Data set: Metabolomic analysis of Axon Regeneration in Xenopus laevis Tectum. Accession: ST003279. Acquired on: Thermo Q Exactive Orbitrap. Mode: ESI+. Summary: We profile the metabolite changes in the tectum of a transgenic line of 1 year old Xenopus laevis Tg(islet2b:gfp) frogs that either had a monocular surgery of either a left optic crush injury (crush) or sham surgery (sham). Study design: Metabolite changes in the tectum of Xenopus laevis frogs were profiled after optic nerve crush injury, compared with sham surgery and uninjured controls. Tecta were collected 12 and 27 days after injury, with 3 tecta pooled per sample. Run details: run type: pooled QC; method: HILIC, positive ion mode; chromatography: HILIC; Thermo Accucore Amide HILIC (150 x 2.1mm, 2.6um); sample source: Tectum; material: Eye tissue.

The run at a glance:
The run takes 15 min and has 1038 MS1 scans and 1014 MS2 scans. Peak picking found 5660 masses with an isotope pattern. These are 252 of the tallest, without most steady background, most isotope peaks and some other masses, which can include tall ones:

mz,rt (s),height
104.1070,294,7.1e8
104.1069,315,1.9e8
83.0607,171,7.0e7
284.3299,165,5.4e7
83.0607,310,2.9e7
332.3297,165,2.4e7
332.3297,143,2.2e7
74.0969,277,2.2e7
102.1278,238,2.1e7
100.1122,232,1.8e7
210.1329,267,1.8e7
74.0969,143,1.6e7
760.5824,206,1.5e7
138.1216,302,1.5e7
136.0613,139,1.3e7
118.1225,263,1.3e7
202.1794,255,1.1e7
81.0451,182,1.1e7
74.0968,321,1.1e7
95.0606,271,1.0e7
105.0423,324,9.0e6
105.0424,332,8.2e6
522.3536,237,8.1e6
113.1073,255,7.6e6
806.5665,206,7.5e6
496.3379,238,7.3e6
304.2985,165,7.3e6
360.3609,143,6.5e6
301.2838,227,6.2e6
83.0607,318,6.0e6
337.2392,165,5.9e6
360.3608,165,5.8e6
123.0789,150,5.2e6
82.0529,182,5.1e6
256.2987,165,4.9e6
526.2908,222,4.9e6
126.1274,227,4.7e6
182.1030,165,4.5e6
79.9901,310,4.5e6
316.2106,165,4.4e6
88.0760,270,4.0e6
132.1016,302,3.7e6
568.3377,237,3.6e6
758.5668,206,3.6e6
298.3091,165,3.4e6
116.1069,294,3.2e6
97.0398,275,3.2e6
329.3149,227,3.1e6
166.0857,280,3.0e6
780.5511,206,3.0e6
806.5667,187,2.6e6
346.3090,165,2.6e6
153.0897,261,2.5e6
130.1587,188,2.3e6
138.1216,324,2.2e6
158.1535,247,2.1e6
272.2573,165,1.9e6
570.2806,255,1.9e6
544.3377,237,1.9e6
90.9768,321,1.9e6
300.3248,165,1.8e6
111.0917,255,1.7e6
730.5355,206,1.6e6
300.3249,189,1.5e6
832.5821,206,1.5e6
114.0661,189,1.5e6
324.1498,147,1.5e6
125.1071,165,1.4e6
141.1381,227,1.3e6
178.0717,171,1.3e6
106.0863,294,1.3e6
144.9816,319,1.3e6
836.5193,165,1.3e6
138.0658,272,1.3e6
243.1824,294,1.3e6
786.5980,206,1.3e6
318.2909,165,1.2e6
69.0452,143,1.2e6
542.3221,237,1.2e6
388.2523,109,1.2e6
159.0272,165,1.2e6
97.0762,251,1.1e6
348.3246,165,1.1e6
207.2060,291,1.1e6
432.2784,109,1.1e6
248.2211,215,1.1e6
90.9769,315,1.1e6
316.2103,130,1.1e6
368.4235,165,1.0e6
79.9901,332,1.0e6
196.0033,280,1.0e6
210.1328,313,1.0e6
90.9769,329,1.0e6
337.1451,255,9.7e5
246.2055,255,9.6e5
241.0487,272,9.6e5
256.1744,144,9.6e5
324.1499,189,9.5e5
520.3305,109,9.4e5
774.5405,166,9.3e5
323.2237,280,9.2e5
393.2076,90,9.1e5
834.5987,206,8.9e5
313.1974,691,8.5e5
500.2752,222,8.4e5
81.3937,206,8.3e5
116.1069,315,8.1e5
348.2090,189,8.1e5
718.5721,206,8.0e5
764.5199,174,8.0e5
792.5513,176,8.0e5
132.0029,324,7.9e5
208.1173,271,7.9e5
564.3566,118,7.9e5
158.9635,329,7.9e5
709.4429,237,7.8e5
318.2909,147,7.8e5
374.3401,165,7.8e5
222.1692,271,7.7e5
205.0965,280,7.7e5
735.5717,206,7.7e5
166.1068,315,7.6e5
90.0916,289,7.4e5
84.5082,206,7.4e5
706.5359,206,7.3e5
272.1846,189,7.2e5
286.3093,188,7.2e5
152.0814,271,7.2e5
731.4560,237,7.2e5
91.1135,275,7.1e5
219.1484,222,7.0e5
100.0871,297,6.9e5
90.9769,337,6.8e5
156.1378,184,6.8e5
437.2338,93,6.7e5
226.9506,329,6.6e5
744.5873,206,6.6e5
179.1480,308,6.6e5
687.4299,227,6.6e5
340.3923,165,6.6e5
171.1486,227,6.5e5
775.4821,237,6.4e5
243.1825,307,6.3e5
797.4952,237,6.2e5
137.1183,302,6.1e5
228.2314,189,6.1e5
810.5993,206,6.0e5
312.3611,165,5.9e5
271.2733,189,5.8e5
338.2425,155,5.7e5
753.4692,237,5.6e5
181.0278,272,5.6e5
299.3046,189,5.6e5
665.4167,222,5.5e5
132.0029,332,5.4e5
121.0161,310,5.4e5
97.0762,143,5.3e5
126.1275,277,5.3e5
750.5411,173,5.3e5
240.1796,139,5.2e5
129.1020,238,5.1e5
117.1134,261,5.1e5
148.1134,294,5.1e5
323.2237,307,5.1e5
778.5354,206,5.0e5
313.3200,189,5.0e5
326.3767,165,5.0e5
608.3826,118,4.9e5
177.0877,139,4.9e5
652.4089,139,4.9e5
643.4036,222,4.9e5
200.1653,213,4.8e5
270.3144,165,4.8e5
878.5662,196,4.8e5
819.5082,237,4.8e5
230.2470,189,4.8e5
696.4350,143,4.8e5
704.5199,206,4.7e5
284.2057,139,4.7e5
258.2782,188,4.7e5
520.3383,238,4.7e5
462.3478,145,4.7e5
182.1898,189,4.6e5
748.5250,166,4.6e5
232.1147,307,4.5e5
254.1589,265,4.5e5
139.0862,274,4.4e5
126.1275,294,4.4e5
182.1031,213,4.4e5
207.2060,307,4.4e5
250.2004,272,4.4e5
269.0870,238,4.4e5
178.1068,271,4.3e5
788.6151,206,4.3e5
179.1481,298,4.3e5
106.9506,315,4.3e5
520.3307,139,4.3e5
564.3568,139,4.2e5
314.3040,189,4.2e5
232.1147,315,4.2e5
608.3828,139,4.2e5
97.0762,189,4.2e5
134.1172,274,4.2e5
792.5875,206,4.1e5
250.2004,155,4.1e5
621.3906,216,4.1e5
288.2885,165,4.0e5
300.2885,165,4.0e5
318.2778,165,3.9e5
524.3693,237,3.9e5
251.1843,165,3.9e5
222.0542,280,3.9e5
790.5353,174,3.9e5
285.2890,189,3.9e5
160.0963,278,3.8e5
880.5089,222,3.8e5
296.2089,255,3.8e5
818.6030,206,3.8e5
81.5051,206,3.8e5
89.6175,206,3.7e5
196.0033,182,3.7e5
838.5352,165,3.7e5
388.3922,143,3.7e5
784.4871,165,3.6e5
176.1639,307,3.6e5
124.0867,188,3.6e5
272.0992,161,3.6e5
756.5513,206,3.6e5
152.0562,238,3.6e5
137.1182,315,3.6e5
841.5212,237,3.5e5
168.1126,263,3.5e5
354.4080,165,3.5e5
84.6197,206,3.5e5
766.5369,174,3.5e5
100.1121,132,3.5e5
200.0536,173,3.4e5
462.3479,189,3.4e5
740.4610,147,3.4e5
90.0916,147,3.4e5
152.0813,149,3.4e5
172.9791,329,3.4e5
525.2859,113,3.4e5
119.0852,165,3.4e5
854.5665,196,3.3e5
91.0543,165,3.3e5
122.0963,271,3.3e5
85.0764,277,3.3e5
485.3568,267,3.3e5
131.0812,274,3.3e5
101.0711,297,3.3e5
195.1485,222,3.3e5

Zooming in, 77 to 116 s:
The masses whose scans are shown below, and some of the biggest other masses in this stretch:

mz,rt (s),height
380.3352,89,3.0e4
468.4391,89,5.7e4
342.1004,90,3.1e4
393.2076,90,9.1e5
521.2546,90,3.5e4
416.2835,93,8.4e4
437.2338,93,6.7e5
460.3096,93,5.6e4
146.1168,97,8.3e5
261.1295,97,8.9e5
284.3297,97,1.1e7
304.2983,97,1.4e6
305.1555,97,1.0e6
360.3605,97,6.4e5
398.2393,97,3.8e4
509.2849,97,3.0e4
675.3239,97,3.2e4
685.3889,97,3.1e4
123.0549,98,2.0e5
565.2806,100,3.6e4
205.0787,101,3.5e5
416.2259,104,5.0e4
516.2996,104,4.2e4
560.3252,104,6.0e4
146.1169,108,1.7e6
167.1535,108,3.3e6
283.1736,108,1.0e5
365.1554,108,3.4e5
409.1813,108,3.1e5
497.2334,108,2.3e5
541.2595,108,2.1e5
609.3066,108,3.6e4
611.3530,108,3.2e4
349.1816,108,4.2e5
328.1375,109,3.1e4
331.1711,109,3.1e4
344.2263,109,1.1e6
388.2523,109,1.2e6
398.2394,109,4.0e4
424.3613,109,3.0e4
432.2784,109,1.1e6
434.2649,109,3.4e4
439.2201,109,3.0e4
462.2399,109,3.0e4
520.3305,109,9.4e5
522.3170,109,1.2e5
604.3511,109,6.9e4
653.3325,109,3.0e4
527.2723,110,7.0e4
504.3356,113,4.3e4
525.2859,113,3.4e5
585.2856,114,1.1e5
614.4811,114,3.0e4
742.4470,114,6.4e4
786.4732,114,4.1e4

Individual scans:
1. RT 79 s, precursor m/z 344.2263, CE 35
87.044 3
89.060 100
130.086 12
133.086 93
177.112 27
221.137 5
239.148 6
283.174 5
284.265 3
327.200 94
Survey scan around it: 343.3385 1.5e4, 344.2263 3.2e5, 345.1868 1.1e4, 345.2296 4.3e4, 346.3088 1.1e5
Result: [M+NH4]+ of C14H30O8: heptaethylene glycol, OCCOCCOCCOCCOCCOCCOCCO. Class: Organooxygen compounds.
Assigned peaks:
89.060 C4H9O2+ (*CCOCCO)
133.086 C6H13O3+ (*CCOCCOCCO)
177.112 C8H17O4+ (*CCOCCOCCOCCO)
239.148 C10H23O6+ (*OCCOCCOCCOCCOCCO)
283.174 C12H27O7+ (*OCCOCCOCCOCCOCCOCCO)
327.200 C14H31O8+
Ranked candidates for C14H30O8 [M+NH4]+:
heptaethylene glycol, OCCOCCOCCOCCOCCOCCOCCO, p=0.95
none of these, p=0.05

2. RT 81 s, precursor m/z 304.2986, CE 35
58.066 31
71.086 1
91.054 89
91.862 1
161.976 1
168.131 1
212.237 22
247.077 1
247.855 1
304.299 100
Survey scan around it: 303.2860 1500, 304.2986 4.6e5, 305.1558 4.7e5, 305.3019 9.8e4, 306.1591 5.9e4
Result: [M]+ of C21H38N: Benzododecinium, CCCCCCCCCCCC[N+](C)(C)Cc1ccccc1, or an isomer much like it. Class: Benzene and substituted derivatives.
Assigned peaks:
58.066 C3H8N+
91.054 C7H7+
212.237 C14H30N+
304.299 precursor

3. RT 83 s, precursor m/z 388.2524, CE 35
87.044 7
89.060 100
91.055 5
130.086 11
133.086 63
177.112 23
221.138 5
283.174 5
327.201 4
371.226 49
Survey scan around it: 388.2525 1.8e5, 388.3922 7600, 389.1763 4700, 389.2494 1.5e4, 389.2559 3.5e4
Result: Tentatively Octaethylene glycol, OCCOCCOCCOCCOCCOCCOCCOCCO (C16H34O9, [M+NH4]+). Class: Organooxygen compounds.
Assigned peaks:
87.044 C4H7O2+
89.060 C4H9O2+
91.055 C7H7+
133.086 C6H13O3+
177.112 C8H17O4+
283.174 C12H27O7+
327.201 C14H31O8+
371.226 C16H35O9+
Ranked candidates for C16H34O9 [M+NH4]+:
Octaethylene glycol, OCCOCCOCCOCCOCCOCCOCCOCCO, p=0.67
none of these, p=0.33

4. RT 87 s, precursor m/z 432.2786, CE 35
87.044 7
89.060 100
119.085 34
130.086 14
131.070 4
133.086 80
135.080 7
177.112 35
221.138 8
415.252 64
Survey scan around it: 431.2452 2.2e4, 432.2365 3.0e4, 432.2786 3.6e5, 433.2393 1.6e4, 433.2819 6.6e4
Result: Likely Nonaethylene glycol, OCCOCCOCCOCCOCCOCCOCCOCCOCCO (C18H38O10, [M+NH4]+). Class: Organooxygen compounds.
Assigned peaks:
87.044 C4H7O2+
89.060 C4H9O2+ (*CCOCCO)
119.085 C9H11+
131.070 C6H11O3+
133.086 C6H13O3+ (*CCOCCOCCO)
135.080 C9H11O+
177.112 C8H17O4+ (*CCOCCOCCOCCO)
221.138 C10H21O5+ (*CCOCCOCCOCCOCCO)
Ranked candidates for C18H38O10 [M+NH4]+:
Nonaethylene glycol, OCCOCCOCCOCCOCCOCCOCCOCCOCCO, p=0.74
none of these, p=0.26

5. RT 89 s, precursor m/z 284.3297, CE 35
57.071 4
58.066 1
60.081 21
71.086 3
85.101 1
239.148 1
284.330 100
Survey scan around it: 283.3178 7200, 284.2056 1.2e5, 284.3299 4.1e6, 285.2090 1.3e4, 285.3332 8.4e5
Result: Ion C19H42N+, likely [M]+ of C19H42N; structure open. Class: Organonitrogen compounds.
Assigned peaks:
57.071 C4H9+
58.066 C3H8N+
60.081 C3H10N+
71.086 C5H11+
85.101 C6H13+
284.330 precursor
Ranked candidates for C19H42N [M]+:
cetrimonium, CCCCCCCCCCCCCCCC[N+](C)(C)C, p=0.14
none of these, p=0.86

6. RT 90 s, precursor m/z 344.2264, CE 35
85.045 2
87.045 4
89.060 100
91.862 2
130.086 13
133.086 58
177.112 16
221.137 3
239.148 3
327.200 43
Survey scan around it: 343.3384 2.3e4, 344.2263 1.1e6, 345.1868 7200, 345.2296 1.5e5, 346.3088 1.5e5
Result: [M+NH4]+ of C14H30O8: heptaethylene glycol, OCCOCCOCCOCCOCCOCCOCCO. Class: Organooxygen compounds.
Assigned peaks:
89.060 C4H9O2+ (*CCOCCO)
133.086 C6H13O3+ (*CCOCCOCCO)
177.112 C8H17O4+ (*CCOCCOCCOCCO)
327.200 C14H31O8+
Ranked candidates for C14H30O8 [M+NH4]+:
heptaethylene glycol, OCCOCCOCCOCCOCCOCCOCCO, p=0.95
none of these, p=0.05

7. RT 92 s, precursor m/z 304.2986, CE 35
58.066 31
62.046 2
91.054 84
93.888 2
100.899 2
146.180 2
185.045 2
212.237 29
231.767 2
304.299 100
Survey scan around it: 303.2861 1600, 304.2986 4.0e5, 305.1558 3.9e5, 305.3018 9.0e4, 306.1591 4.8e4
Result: [M]+ of C21H38N: Benzododecinium, CCCCCCCCCCCC[N+](C)(C)Cc1ccccc1, or an isomer much like it. Class: Benzene and substituted derivatives.
Assigned peaks:
58.066 C3H8N+
91.054 C7H7+
212.237 C14H30N+
304.299 precursor

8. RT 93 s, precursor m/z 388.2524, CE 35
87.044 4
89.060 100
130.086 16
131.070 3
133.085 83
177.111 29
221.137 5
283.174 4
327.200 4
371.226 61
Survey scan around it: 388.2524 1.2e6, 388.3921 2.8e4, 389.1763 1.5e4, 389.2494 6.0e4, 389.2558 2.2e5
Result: Tentatively Octaethylene glycol, OCCOCCOCCOCCOCCOCCOCCOCCO (C16H34O9, [M+NH4]+). Class: Organooxygen compounds.
Assigned peaks:
87.044 C4H7O2+
89.060 C4H9O2+
133.085 C6H13O3+
177.111 C8H17O4+
327.200 C14H31O8+
Ranked candidates for C16H34O9 [M+NH4]+:
Octaethylene glycol, OCCOCCOCCOCCOCCOCCOCCOCCO, p=0.68
none of these, p=0.32

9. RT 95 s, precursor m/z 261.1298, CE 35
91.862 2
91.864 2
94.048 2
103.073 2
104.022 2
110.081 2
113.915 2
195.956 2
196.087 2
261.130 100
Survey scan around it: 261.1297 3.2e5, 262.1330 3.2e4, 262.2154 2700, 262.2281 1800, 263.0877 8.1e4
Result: Best ion formula, uncertain: C10H22NaO6+. This ion alone may not settle the call.

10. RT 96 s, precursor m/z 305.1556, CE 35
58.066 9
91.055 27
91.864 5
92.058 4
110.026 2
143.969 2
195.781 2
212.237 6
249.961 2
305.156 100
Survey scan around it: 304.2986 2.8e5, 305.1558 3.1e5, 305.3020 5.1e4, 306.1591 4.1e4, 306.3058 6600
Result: Likely Hexaethylene glycol, OCCOCCOCCOCCOCCOCCO (C12H26O7, [M+Na]+). Class: Organooxygen compounds. This ion alone may not settle the call.
Assigned peaks:
91.055 C7H7+
305.156 precursor

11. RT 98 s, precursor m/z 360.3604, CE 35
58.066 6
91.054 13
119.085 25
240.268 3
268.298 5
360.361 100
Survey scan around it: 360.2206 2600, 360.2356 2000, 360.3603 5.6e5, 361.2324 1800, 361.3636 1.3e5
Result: Ion C25H46N+, likely [M]+ of C25H46N; structure open. Class: Benzene and substituted derivatives.
Assigned peaks:
58.066 C3H8N+
91.054 C7H7+
119.085 C9H11+
240.268 C16H34N+
360.361 precursor
Ranked candidates for C25H46N [M]+:
(4-ethylphenyl)methyl-dimethyl-tetradecylazanium, CCCCCCCCCCCCCC[N+](C)(C)Cc1ccc(CC)cc1, p=0.49
Cetalkonium, CCCCCCCCCCCCCCCC[N+](C)(C)Cc1ccccc1, p=0.13
none of these, p=0.38

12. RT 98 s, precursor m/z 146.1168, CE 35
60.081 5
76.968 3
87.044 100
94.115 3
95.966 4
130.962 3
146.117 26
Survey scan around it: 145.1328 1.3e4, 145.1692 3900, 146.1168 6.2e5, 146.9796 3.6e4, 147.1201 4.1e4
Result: Ion formula C7H16NO2+; adduct and structure open.
Assigned peaks:
60.081 C3H10N+
87.044 C4H7O2+
146.117 precursor

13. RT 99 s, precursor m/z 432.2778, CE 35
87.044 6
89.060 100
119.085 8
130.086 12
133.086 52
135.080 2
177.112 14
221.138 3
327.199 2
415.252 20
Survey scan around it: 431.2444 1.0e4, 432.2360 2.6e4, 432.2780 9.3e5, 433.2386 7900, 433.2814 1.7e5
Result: Likely Nonaethylene glycol, OCCOCCOCCOCCOCCOCCOCCOCCOCCO (C18H38O10, [M+NH4]+). Class: Organooxygen compounds.
Assigned peaks:
87.044 C4H7O2+
89.060 C4H9O2+ (*CCOCCO)
119.085 C9H11+
133.086 C6H13O3+ (*CCOCCOCCO)
177.112 C8H17O4+ (*CCOCCOCCOCCO)
Ranked candidates for C18H38O10 [M+NH4]+:
Nonaethylene glycol, OCCOCCOCCOCCOCCOCCOCCOCCOCCO, p=0.76
none of these, p=0.24

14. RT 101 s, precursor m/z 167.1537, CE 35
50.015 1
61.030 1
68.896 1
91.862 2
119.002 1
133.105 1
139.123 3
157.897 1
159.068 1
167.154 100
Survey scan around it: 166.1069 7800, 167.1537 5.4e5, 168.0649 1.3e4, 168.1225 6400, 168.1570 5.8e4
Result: Ion formula C10H19N2+; adduct and structure open. A better scan would help confirm this.

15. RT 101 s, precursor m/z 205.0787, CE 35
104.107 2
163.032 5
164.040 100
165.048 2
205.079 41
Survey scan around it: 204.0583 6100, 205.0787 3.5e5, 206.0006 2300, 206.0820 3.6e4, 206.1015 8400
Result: Ion formula C11H13N2S+; adduct and structure open.
Assigned peaks:
163.032 C8H7N2S+
164.040 C8H8N2S+•
205.079 precursor

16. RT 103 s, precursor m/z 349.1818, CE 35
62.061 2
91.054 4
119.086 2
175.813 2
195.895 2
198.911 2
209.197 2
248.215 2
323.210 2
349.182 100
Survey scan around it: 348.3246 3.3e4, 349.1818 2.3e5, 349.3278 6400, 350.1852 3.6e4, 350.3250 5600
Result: Ion formula C14H30NaO8+; adduct and structure open. This ion alone may not settle the call.

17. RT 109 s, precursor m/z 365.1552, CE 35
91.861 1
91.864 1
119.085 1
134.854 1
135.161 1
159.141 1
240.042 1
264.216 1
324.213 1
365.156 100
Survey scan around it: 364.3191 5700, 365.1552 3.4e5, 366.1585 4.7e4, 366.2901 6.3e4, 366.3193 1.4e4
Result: Ion formula C14H30KO8+; adduct and structure open. This ion alone may not settle the call.

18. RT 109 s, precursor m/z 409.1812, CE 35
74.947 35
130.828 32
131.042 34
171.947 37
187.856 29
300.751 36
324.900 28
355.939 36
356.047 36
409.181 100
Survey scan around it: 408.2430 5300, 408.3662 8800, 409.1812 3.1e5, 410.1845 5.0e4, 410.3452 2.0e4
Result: Best ion formula, uncertain: C16H34KO9+. This ion alone may not settle the call. Much of the strong signal is not assigned to this ion.

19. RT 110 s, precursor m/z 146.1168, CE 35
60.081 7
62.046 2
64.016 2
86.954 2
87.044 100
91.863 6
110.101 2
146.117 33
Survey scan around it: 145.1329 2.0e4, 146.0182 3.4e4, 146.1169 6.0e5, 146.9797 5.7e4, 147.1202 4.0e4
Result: Tentatively Acetylcholine, CC(=O)OCC[N+](C)(C)C (C7H16NO2, [M]+). Class: Organonitrogen compounds.
Assigned peaks:
60.081 C3H10N+
87.044 C4H7O2+
146.117 precursor
Ranked candidates for C7H16NO2 [M]+:
Acetylcholine, CC(=O)OCC[N+](C)(C)C, p=0.52
Deoxycarnitine, C[N+](C)(C)CCCC(=O)O, p=0.05
none of these, p=0.43

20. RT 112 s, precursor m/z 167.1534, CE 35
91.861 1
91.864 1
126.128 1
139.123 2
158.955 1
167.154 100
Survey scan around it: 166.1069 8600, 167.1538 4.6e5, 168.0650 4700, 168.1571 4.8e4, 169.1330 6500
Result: Ion formula C10H19N2+; adduct and structure open. A better scan would help confirm this.

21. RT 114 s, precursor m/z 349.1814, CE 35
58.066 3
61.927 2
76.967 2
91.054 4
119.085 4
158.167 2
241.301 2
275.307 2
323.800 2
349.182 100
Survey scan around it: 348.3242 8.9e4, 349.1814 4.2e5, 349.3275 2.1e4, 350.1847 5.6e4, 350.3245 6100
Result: Ion formula C14H30NaO8+; adduct and structure open. This ion alone may not settle the call.

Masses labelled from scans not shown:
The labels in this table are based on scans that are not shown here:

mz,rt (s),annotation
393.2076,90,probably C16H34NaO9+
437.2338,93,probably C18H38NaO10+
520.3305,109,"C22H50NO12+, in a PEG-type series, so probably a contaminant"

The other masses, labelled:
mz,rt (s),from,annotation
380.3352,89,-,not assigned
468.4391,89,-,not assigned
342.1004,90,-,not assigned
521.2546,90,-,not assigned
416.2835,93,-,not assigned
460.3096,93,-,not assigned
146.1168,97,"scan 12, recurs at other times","C7H16NO2+ (perhaps background, or a peak's tail)"
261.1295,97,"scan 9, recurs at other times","tentatively C10H22NaO6+ (perhaps background, or a peak's tail)"
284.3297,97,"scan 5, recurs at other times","probably C19H42N [M]+ (perhaps background, or a peak's tail)"
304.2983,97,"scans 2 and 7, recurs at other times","Benzododecinium or an isomer, C21H38N [M]+, usually a lab contaminant (perhaps background, or a peak's tail)"
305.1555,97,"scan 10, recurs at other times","likely Hexaethylene glycol, C12H26O7 [M+Na]+, usually a lab contaminant (perhaps background, or a peak's tail)"
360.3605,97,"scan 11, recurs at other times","probably C25H46N [M]+ (perhaps background, or a peak's tail)"
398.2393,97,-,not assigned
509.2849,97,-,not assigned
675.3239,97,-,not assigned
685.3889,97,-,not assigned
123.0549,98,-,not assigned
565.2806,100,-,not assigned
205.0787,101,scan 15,C11H13N2S+
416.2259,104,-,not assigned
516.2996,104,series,"probably a PEG-type polymer or detergent, one of a series 44.026 Da apart in neutral mass"
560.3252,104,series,"probably a PEG-type polymer or detergent, one of a series 44.026 Da apart in neutral mass"
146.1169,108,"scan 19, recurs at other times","tentatively Acetylcholine, C7H16NO2 [M]+ (perhaps background, or a peak's tail)"
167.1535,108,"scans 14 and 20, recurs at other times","probably C10H19N2+ (perhaps background, or a peak's tail)"
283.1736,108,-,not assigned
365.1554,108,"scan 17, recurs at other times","probably C14H30KO8+ (perhaps background, or a peak's tail)"
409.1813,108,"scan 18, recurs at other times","tentatively C16H34KO9+ (the spectrum may be mixed) (perhaps background, or a peak's tail)"
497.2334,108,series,"probably a PEG-type polymer or detergent, one of a series 44.026 Da apart in neutral mass"
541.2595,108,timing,"probably [M+K]+ of the molecule that gives 520.3305 (C22H46O12), in a PEG-type series, so probably a contaminant"
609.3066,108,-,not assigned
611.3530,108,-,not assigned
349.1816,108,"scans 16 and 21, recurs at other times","probably C14H30NaO8+ (perhaps background, or a peak's tail)"
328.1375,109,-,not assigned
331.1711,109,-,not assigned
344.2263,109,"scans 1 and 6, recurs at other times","heptaethylene glycol, C14H30O8 [M+NH4]+, usually a lab contaminant (perhaps background, or a peak's tail)"
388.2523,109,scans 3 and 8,"tentatively Octaethylene glycol, C16H34O9 [M+NH4]+, usually a lab contaminant"
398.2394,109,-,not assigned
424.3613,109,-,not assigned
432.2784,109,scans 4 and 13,"likely Nonaethylene glycol, C18H38O10 [M+NH4]+, usually a lab contaminant"
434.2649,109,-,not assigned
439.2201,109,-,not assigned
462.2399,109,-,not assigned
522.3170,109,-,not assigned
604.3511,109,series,"probably a PEG-type polymer or detergent, one of a series 44.026 Da apart in neutral mass"
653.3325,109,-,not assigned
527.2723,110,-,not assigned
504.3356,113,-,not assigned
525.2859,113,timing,"probably [M+Na]+ of the molecule that gives 520.3305 (C22H46O12), in a PEG-type series, so probably a contaminant"
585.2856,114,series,"probably a PEG-type polymer or detergent, one of a series 44.026 Da apart in neutral mass"
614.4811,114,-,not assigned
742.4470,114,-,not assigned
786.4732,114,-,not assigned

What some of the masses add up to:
- At 109 s, 3 masses probably come from one molecule, C22H46O12, in a PEG-type series, so probably a contaminant: 520.3305 [M+NH4]+, 525.2859 [M+Na]+ and 541.2595 [M+K]+.